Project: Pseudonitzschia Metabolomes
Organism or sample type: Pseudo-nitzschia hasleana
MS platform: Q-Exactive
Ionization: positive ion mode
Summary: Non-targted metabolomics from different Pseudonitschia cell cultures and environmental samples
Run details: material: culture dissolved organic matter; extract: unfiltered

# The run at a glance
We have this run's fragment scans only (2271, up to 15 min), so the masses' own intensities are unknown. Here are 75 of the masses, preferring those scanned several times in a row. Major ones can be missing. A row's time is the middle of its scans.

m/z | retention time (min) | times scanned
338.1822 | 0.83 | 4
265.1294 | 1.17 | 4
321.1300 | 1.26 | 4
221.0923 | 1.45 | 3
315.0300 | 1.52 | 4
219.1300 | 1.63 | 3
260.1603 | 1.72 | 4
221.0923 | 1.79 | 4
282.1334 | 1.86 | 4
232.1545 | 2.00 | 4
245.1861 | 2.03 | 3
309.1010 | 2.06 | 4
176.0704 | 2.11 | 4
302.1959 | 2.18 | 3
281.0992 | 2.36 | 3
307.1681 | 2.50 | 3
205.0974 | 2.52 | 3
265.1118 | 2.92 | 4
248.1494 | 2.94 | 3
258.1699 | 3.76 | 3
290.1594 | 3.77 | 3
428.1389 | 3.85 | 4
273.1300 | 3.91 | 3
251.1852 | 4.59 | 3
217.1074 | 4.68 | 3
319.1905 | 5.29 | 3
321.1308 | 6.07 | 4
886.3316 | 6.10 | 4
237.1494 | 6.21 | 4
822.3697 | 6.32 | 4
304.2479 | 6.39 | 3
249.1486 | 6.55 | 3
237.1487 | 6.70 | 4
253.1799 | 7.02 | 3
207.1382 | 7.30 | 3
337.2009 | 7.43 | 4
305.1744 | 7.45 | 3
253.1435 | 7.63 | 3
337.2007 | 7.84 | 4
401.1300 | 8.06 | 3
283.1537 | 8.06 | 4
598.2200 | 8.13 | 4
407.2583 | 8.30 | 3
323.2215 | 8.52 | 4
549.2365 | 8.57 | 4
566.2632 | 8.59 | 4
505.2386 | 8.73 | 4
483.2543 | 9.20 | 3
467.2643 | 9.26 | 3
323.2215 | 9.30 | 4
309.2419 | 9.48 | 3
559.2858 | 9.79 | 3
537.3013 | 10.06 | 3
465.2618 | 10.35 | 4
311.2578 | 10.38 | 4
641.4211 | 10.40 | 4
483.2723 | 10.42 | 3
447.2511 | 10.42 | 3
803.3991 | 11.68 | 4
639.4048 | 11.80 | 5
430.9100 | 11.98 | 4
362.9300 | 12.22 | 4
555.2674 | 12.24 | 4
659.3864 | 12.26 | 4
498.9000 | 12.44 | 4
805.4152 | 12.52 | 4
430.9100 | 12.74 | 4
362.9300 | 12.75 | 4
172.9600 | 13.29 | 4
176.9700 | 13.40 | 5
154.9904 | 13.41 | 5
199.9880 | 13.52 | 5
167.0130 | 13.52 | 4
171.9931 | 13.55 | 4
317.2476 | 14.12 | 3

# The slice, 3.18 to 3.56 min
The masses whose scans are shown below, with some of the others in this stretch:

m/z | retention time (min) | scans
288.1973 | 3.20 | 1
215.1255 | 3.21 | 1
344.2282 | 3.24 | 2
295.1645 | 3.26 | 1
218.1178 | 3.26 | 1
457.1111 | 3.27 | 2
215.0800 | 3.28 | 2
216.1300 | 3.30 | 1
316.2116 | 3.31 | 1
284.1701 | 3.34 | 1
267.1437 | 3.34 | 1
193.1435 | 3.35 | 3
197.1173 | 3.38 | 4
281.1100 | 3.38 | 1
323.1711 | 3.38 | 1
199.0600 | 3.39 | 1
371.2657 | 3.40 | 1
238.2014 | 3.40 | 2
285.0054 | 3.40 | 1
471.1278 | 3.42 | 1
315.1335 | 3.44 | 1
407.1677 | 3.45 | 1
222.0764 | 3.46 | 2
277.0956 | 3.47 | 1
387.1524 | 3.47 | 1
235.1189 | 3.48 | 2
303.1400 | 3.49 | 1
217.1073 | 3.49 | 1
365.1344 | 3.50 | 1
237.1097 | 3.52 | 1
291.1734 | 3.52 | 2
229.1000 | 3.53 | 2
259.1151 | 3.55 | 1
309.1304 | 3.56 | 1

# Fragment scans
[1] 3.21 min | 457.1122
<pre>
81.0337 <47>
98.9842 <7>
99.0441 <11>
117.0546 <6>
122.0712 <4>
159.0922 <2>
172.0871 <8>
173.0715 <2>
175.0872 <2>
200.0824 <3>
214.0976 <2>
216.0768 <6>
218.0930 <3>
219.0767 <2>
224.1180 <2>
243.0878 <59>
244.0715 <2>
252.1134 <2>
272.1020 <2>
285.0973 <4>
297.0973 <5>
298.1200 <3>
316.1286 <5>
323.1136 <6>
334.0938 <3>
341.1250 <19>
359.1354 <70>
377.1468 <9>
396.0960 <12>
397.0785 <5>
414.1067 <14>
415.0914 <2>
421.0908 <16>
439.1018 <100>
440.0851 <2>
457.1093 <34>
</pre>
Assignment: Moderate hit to flavin mononucleotide, Cc1cc2nc3c(=O)[nH]c(=O)nc-3n(CC(O)C(O)C(O)COP(=O)(O)O)c2cc1C; C17H21N4O9P as [M+H]+. The formula is firmer than the structure. Belongs to Nucleosides, nucleotides, and analogues / Flavin nucleotides.
Peaks: 457.1093: C17H22N4O9P+ (precursor); 439.1018: C17H20N4O8P+; 421.0908: C17H18N4O7P+; 414.1067: C16H21N3O8P+; 396.0960: C16H19N3O7P+; 377.1468: C17H21N4O6+; 359.1354: C17H19N4O5+; 316.1286: C16H18N3O4+; 298.1200: C14H21NO4P+; 252.1134: C15H14N3O+; 244.0715: C12H10N3O3+; 243.0878: C12H11N4O2+; 224.1180: C14H14N3+; 219.0767: C11H11N2O3+; 218.0930: C11H12N3O2+; 216.0768: C11H10N3O2+; 214.0976: C12H12N3O+; 200.0824: C11H10N3O+; 175.0872: C10H11N2O+; 172.0871: C10H10N3+; 159.0922: C10H11N2+; 117.0546: C5H9O3+; 99.0441: C5H7O2+; 98.9842: H4O4P+; 81.0337: C5H5O+

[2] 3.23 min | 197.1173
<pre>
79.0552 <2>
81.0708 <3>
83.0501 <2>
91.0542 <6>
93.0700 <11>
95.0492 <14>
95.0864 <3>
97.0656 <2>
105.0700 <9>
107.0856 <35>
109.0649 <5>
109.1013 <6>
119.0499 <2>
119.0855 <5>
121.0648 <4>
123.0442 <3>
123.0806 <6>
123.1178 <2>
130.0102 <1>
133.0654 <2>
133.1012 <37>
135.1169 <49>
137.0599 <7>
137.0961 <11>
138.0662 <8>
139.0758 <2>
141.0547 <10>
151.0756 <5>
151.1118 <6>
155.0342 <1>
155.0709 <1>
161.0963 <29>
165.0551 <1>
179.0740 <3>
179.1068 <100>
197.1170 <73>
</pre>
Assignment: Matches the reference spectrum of Loliolide. Formula C11H16O3, ion [M+H]+, structure C12(C)CC(O)CC(C)(C)C1=CC(=O)O2. (Organoheterocyclic compounds > Benzofurans).
Peaks: 197.1170: C11H17O3+ (precursor); 179.1068: C11H15O2+; 161.0963: C11H13O+; 151.1118: C10H15O+; 151.0756: C9H11O2+; 137.0961: C9H13O+; 137.0599: C8H9O2+; 135.1169: C10H15+; 133.1012: C10H13+; 123.1178: C9H15+; 123.0806: C8H11O+; 123.0442: C7H7O2+; 121.0648: C8H9O+; 119.0855: C9H11+; 119.0499: C8H7O+; 109.1013: C8H13+; 109.0649: C7H9O+; 107.0856: C8H11+; 105.0700: C8H9+; 95.0864: C7H11+; 95.0492: C6H7O+; 93.0700: C7H9+; 91.0542: C7H7+; 83.0501: C5H7O+; 81.0708: C6H9+; 79.0552: C6H7+

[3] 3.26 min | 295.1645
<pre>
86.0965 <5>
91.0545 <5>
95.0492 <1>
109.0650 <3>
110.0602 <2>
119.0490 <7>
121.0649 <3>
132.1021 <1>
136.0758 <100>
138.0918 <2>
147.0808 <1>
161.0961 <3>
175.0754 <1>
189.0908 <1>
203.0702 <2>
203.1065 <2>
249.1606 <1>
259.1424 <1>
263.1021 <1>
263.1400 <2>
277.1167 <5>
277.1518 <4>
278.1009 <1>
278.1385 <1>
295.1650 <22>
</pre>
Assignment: H-Tyr-Leu-OH, CC(C)CC(NC(=O)C(N)Cc1ccc(O)cc1)C(=O)O or a close isomer (C15H22N2O4, [M+H]+). Likely class: Carboxylic acids and derivatives.
Peaks: 295.1650: C15H23N2O4+ (precursor); 136.0758: C8H10NO+; 119.0490: C8H7O+; 91.0545: C7H7+; 86.0965: C5H12N+
Possible structures for C15H22N2O4 [M+H]+ (probability): H-Tyr-Leu-OH, CC(C)CC(NC(=O)C(N)Cc1ccc(O)cc1)C(=O)O 0.39; H-Tyr-Ile-OH, CCC(C)C(NC(=O)C(N)Cc1ccc(O)cc1)C(=O)O 0.09; other 0.52

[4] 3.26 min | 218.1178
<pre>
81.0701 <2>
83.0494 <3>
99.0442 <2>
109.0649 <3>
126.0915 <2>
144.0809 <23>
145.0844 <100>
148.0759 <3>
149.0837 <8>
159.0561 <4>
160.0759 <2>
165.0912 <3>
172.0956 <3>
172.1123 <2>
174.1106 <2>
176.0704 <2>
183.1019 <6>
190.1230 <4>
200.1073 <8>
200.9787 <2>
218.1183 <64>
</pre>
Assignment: Ion formula C13H16NO2+; adduct and structure open. Some main peaks are unassigned, so the spectrum may be mixed.

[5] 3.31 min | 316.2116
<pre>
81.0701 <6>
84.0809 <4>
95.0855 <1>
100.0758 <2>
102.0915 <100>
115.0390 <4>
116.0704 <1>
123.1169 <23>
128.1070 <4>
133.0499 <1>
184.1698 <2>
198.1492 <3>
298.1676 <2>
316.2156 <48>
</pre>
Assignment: Ion C16H30NO5+, likely [M+H]+ of C16H29NO5; structure open. Likely class: Fatty Acyls.
Peaks: 316.2156: C16H30NO5+ (precursor); 123.1169: C9H15+; 115.0390: C5H7O3+; 102.0915: C5H12NO+; 81.0701: C6H9+
Possible structures for C16H29NO5 [M+H]+ (probability): COC(=O)CCC(=O)OCCN1C(C)(C)CC(O)CC1(C)C 0.11; CC1(C)CC(OC(=O)CCCC(=O)O)CC(C)(C)N1CCO (in silico) 0.03; COC(=O)CCC(=O)OC1CC(C)(C)N(CCO)C(C)(C)C1 (in silico) 0.03; other 0.83

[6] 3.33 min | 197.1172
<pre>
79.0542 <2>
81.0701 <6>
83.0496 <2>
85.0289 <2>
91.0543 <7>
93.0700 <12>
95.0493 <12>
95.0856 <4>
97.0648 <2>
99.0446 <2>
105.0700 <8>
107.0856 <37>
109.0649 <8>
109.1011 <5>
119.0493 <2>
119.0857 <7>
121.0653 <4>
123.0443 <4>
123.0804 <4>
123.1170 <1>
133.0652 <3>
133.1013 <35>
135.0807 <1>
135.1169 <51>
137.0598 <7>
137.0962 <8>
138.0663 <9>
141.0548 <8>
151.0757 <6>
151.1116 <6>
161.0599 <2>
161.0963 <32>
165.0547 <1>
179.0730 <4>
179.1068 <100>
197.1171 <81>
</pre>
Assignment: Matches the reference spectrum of Loliolide. Formula C11H16O3, ion [M+H]+, structure CC1(C)CC(O)CC2(C)OC(=O)C=C12. (Organoheterocyclic compounds > Benzofurans).
Peaks: 197.1171: C11H17O3+ (precursor); 179.1068: C11H15O2+; 161.0963: C11H13O+; 151.1116: C10H15O+; 151.0757: C9H11O2+; 137.0962: C9H13O+; 137.0598: C8H9O2+; 135.1169: C10H15+; 135.0807: C9H11O+; 133.1013: C10H13+; 123.1170: C9H15+; 123.0804: C8H11O+; 123.0443: C7H7O2+; 121.0653: C8H9O+; 119.0857: C9H11+; 119.0493: C8H7O+; 109.1011: C8H13+; 109.0649: C7H9O+; 107.0856: C8H11+; 105.0700: C8H9+; 99.0446: C5H7O2+; 95.0856: C7H11+; 95.0493: C6H7O+; 93.0700: C7H9+; 91.0543: C7H7+; 83.0496: C5H7O+; 81.0701: C6H9+; 79.0542: C6H7+

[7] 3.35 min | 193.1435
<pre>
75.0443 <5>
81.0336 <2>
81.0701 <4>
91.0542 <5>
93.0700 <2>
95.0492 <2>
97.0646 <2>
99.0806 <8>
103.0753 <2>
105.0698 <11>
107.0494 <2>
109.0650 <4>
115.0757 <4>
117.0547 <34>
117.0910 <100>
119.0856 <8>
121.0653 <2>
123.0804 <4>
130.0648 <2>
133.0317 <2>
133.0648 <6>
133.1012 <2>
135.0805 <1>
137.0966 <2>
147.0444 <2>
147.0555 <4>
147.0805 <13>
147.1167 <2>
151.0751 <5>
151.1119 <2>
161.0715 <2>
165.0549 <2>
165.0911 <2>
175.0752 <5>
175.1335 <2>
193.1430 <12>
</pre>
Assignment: Ion C9H21O4+, likely [M+H]+ of C9H20O4; structure open.
Peaks: 193.1430: C9H21O4+ (precursor); 123.0804: C8H11O+; 117.0910: C6H13O2+; 115.0757: C6H11O2+; 105.0698: C8H9+; 99.0806: C6H11O+; 91.0542: C7H7+; 81.0701: C6H9+; 75.0443: C3H7O2+

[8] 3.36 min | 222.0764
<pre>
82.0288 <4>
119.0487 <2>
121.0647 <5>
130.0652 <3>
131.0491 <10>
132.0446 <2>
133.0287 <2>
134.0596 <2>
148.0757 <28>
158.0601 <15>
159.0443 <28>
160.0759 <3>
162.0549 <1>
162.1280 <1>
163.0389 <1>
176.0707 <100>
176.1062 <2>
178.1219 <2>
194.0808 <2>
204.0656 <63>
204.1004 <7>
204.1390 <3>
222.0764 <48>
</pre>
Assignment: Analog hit: (2-oxo-2,3-dihydro-1H-indol-3-yl)acetic acid | O=C(O)CC1C(=O)Nc2ccccc21 | [M+H]+ | delta +30.0106 | +CH2O. Formula C11H11NO4, [M+H]+. The formula is firmer than the structure.
Peaks: 222.0764: C11H12NO4+ (precursor); 204.0656: C11H10NO3+; 176.0707: C10H10NO2+; 162.0549: C9H8NO2+; 158.0601: C10H8NO+; 148.0757: C9H10NO+; 134.0596: C8H8NO+; 132.0446: C8H6NO+; 131.0491: C9H7O+; 121.0647: C8H9O+; 119.0487: C8H7O+

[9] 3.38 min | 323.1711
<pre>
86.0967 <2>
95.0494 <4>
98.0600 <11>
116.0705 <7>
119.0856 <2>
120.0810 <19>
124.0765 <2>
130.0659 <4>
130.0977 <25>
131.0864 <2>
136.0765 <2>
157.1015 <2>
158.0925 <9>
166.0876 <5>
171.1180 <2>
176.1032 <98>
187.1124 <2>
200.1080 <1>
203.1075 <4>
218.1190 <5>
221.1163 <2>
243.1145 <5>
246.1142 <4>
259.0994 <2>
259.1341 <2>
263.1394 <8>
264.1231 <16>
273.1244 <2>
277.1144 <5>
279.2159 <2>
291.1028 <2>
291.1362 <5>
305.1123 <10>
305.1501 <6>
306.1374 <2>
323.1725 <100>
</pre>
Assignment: Candidate ion formulas, none certain: C15H23N4O4+ 0.18. Low-mass fragments fit 158.0925 C6H12N3O2+, 130.0977 C5H12N3O+, 120.0810 C8H10N+, 116.0705 C5H10NO2+, 98.0600 C5H8NO+. Possible markers: 120.0810 (phenylalanine immonium).

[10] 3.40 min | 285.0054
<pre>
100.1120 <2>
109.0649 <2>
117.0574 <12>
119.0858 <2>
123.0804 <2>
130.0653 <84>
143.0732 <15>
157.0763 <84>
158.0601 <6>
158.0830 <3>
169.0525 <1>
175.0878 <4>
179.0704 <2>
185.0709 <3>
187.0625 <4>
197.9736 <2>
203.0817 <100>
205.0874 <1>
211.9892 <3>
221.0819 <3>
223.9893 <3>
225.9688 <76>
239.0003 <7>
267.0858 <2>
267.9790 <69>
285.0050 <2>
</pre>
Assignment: Losses from the precursor: NH3 to 267.9790.

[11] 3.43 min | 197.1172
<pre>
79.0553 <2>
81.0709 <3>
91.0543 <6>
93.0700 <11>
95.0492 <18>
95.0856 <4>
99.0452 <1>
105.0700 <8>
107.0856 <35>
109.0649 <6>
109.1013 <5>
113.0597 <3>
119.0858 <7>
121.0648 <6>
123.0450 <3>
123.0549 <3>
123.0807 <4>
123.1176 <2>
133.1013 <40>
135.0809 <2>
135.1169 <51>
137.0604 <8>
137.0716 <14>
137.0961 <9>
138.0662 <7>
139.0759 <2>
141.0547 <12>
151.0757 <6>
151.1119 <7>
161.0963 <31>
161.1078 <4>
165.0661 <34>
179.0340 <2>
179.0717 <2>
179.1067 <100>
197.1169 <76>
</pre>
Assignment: Level 2: Loliolide | C11H16O3 | [M+H]+ | CC1(C)CC(O)CC2(C)OC(=O)C=C12. Class: Organoheterocyclic compounds > Benzofurans.
Peaks: 197.1169: C11H17O3+ (precursor); 179.1067: C11H15O2+; 161.0963: C11H13O+; 151.1119: C10H15O+; 151.0757: C9H11O2+; 137.0961: C9H13O+; 137.0604: C8H9O2+; 135.1169: C10H15+; 135.0809: C9H11O+; 133.1013: C10H13+; 123.1176: C9H15+; 123.0807: C8H11O+; 123.0450: C7H7O2+; 121.0648: C8H9O+; 119.0858: C9H11+; 113.0597: C6H9O2+; 109.1013: C8H13+; 109.0649: C7H9O+; 107.0856: C8H11+; 105.0700: C8H9+; 95.0856: C7H11+; 95.0492: C6H7O+; 93.0700: C7H9+; 91.0543: C7H7+; 81.0709: C6H9+; 79.0553: C6H7+

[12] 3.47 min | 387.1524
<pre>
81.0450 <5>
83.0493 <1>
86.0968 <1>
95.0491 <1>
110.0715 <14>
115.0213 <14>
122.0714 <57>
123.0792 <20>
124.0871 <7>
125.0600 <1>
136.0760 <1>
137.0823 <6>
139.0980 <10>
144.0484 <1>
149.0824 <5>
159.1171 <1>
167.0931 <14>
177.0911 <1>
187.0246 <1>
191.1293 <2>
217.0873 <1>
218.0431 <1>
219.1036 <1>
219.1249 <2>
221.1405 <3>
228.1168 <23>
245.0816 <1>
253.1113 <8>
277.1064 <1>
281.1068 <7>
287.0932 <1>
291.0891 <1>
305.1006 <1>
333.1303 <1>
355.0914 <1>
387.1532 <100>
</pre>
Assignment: Candidate ion formulas, none certain: C16H27N4O3S2+ 0.08. Low-mass fragments fit 167.0931 C7H11N4O+, 149.0824 C7H9N4+, 139.0980 C6H11N4+, 137.0823 C6H9N4+, 124.0871 C6H10N3+, 122.0714 C6H8N3+, 110.0715 C5H8N3+, 81.0450 C4H5N2+. Possible markers: 110.0715 (histidine immonium).

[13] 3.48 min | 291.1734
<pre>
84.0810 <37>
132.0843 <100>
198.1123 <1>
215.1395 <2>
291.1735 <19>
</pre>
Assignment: Ion C13H27N2O3S+, likely [M+H]+ of C13H26N2O3S; structure open. Likely class: Carboxylic acids and derivatives.
Peaks: 291.1735: C13H27N2O3S+ (precursor); 132.0843: C6H14NS+; 84.0810: C5H10N+

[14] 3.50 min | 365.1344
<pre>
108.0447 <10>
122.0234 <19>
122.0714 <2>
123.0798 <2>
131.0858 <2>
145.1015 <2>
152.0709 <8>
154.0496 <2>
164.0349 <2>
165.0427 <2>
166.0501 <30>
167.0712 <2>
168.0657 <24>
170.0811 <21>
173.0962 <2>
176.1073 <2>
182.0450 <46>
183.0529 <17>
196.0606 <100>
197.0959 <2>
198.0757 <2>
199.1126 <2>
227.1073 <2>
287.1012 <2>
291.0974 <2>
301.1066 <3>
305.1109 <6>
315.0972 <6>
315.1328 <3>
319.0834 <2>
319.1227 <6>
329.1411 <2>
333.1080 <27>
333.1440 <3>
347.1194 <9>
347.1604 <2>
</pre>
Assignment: Candidate ion formulas, none certain: C17H21N2O7+ 0.75. If right, neutral C17H20N2O7, [M+H]+. Assuming C17H21N2O7+: assigned product ions: 333.1080 C16H17N2O6+, 315.0972 C16H15N2O5+, 196.0606 C9H10NO4+, 182.0450 C8H8NO4+, 170.0811 C8H12NO3+, 168.0657 C8H10NO3+, 166.0501 C8H8NO3+, 152.0709 C8H10NO2+, 122.0234 C6H4NO2+, 108.0447 C6H6NO+. Losses from the precursor: CH4O to 333.1080.

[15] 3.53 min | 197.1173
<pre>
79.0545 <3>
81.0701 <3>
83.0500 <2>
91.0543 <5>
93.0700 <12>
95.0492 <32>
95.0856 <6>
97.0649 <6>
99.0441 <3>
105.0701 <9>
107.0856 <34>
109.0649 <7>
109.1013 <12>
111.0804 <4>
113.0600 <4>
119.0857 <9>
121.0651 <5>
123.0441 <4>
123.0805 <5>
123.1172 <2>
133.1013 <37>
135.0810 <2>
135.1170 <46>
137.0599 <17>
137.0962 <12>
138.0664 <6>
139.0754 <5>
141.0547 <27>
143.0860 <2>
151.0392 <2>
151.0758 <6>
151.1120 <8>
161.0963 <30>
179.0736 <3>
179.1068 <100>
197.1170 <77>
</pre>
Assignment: Neutral formula C11H16O3 ([M+H]+); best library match Loliolide, SMILES CC1(C)CC(O)CC2(C)OC(=O)C=C12. Belongs to Organoheterocyclic compounds / Benzofurans.
Peaks: 197.1170: C11H17O3+ (precursor); 179.1068: C11H15O2+; 161.0963: C11H13O+; 151.1120: C10H15O+; 151.0758: C9H11O2+; 143.0860: C11H11+; 137.0962: C9H13O+; 137.0599: C8H9O2+; 135.1170: C10H15+; 135.0810: C9H11O+; 133.1013: C10H13+; 123.1172: C9H15+; 123.0805: C8H11O+; 123.0441: C7H7O2+; 121.0651: C8H9O+; 119.0857: C9H11+; 113.0600: C6H9O2+; 109.1013: C8H13+; 109.0649: C7H9O+; 107.0856: C8H11+; 105.0701: C8H9+; 99.0441: C5H7O2+; 95.0856: C7H11+; 95.0492: C6H7O+; 93.0700: C7H9+; 91.0543: C7H7+; 83.0500: C5H7O+; 81.0701: C6H9+; 79.0545: C6H7+

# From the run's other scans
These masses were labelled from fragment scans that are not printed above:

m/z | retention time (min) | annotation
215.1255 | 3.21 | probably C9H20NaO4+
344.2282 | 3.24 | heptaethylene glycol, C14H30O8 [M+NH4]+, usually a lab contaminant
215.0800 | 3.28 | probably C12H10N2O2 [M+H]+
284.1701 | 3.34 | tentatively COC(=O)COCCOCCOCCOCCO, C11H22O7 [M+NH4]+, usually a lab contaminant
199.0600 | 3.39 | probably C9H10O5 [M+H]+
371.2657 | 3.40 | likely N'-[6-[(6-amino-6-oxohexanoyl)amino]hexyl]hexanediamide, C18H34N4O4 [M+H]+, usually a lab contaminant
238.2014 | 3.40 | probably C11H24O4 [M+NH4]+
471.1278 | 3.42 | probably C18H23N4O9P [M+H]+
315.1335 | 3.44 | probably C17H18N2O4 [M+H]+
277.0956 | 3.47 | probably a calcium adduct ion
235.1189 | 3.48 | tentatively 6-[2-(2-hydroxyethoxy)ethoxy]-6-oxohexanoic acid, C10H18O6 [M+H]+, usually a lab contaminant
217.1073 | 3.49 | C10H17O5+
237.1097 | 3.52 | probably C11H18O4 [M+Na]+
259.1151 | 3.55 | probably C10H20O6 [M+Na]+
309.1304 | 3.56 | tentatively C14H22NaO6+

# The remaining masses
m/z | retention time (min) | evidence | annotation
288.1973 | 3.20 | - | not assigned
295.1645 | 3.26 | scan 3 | H-Tyr-Leu-OH or an isomer, C15H22N2O4 [M+H]+
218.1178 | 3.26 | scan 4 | probably C13H16NO2+ (the spectrum may be mixed)
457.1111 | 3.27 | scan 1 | tentatively flavin mononucleotide or an isomer, C17H21N4O9P [M+H]+
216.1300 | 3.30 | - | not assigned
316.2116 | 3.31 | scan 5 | probably C16H29NO5 [M+H]+
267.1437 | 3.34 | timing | probably [M+H]+ of the molecule that gives 284.1701 (tentatively COC(=O)COCCOCCOCCOCCO), usually a lab contaminant
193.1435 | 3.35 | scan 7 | probably C9H20O4 [M+H]+
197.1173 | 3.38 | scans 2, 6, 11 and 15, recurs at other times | putatively Loliolide, C11H16O3 [M+H]+ (perhaps background, or a peak's tail)
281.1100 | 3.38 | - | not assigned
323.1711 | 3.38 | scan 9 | not assigned
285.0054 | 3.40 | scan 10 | not assigned
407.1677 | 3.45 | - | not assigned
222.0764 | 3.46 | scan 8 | probably C11H11NO4 [M+H]+
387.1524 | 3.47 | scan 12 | not assigned
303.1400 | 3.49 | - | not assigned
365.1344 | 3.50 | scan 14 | not assigned
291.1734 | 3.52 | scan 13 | probably C13H26N2O3S [M+H]+
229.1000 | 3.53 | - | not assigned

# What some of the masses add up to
- At 3.34 min, 2 masses probably come from one molecule, tentatively COC(=O)COCCOCCOCCOCCO (C11H22O7), usually a lab contaminant: 284.1701 [M+NH4]+ and 267.1437 [M+H]+.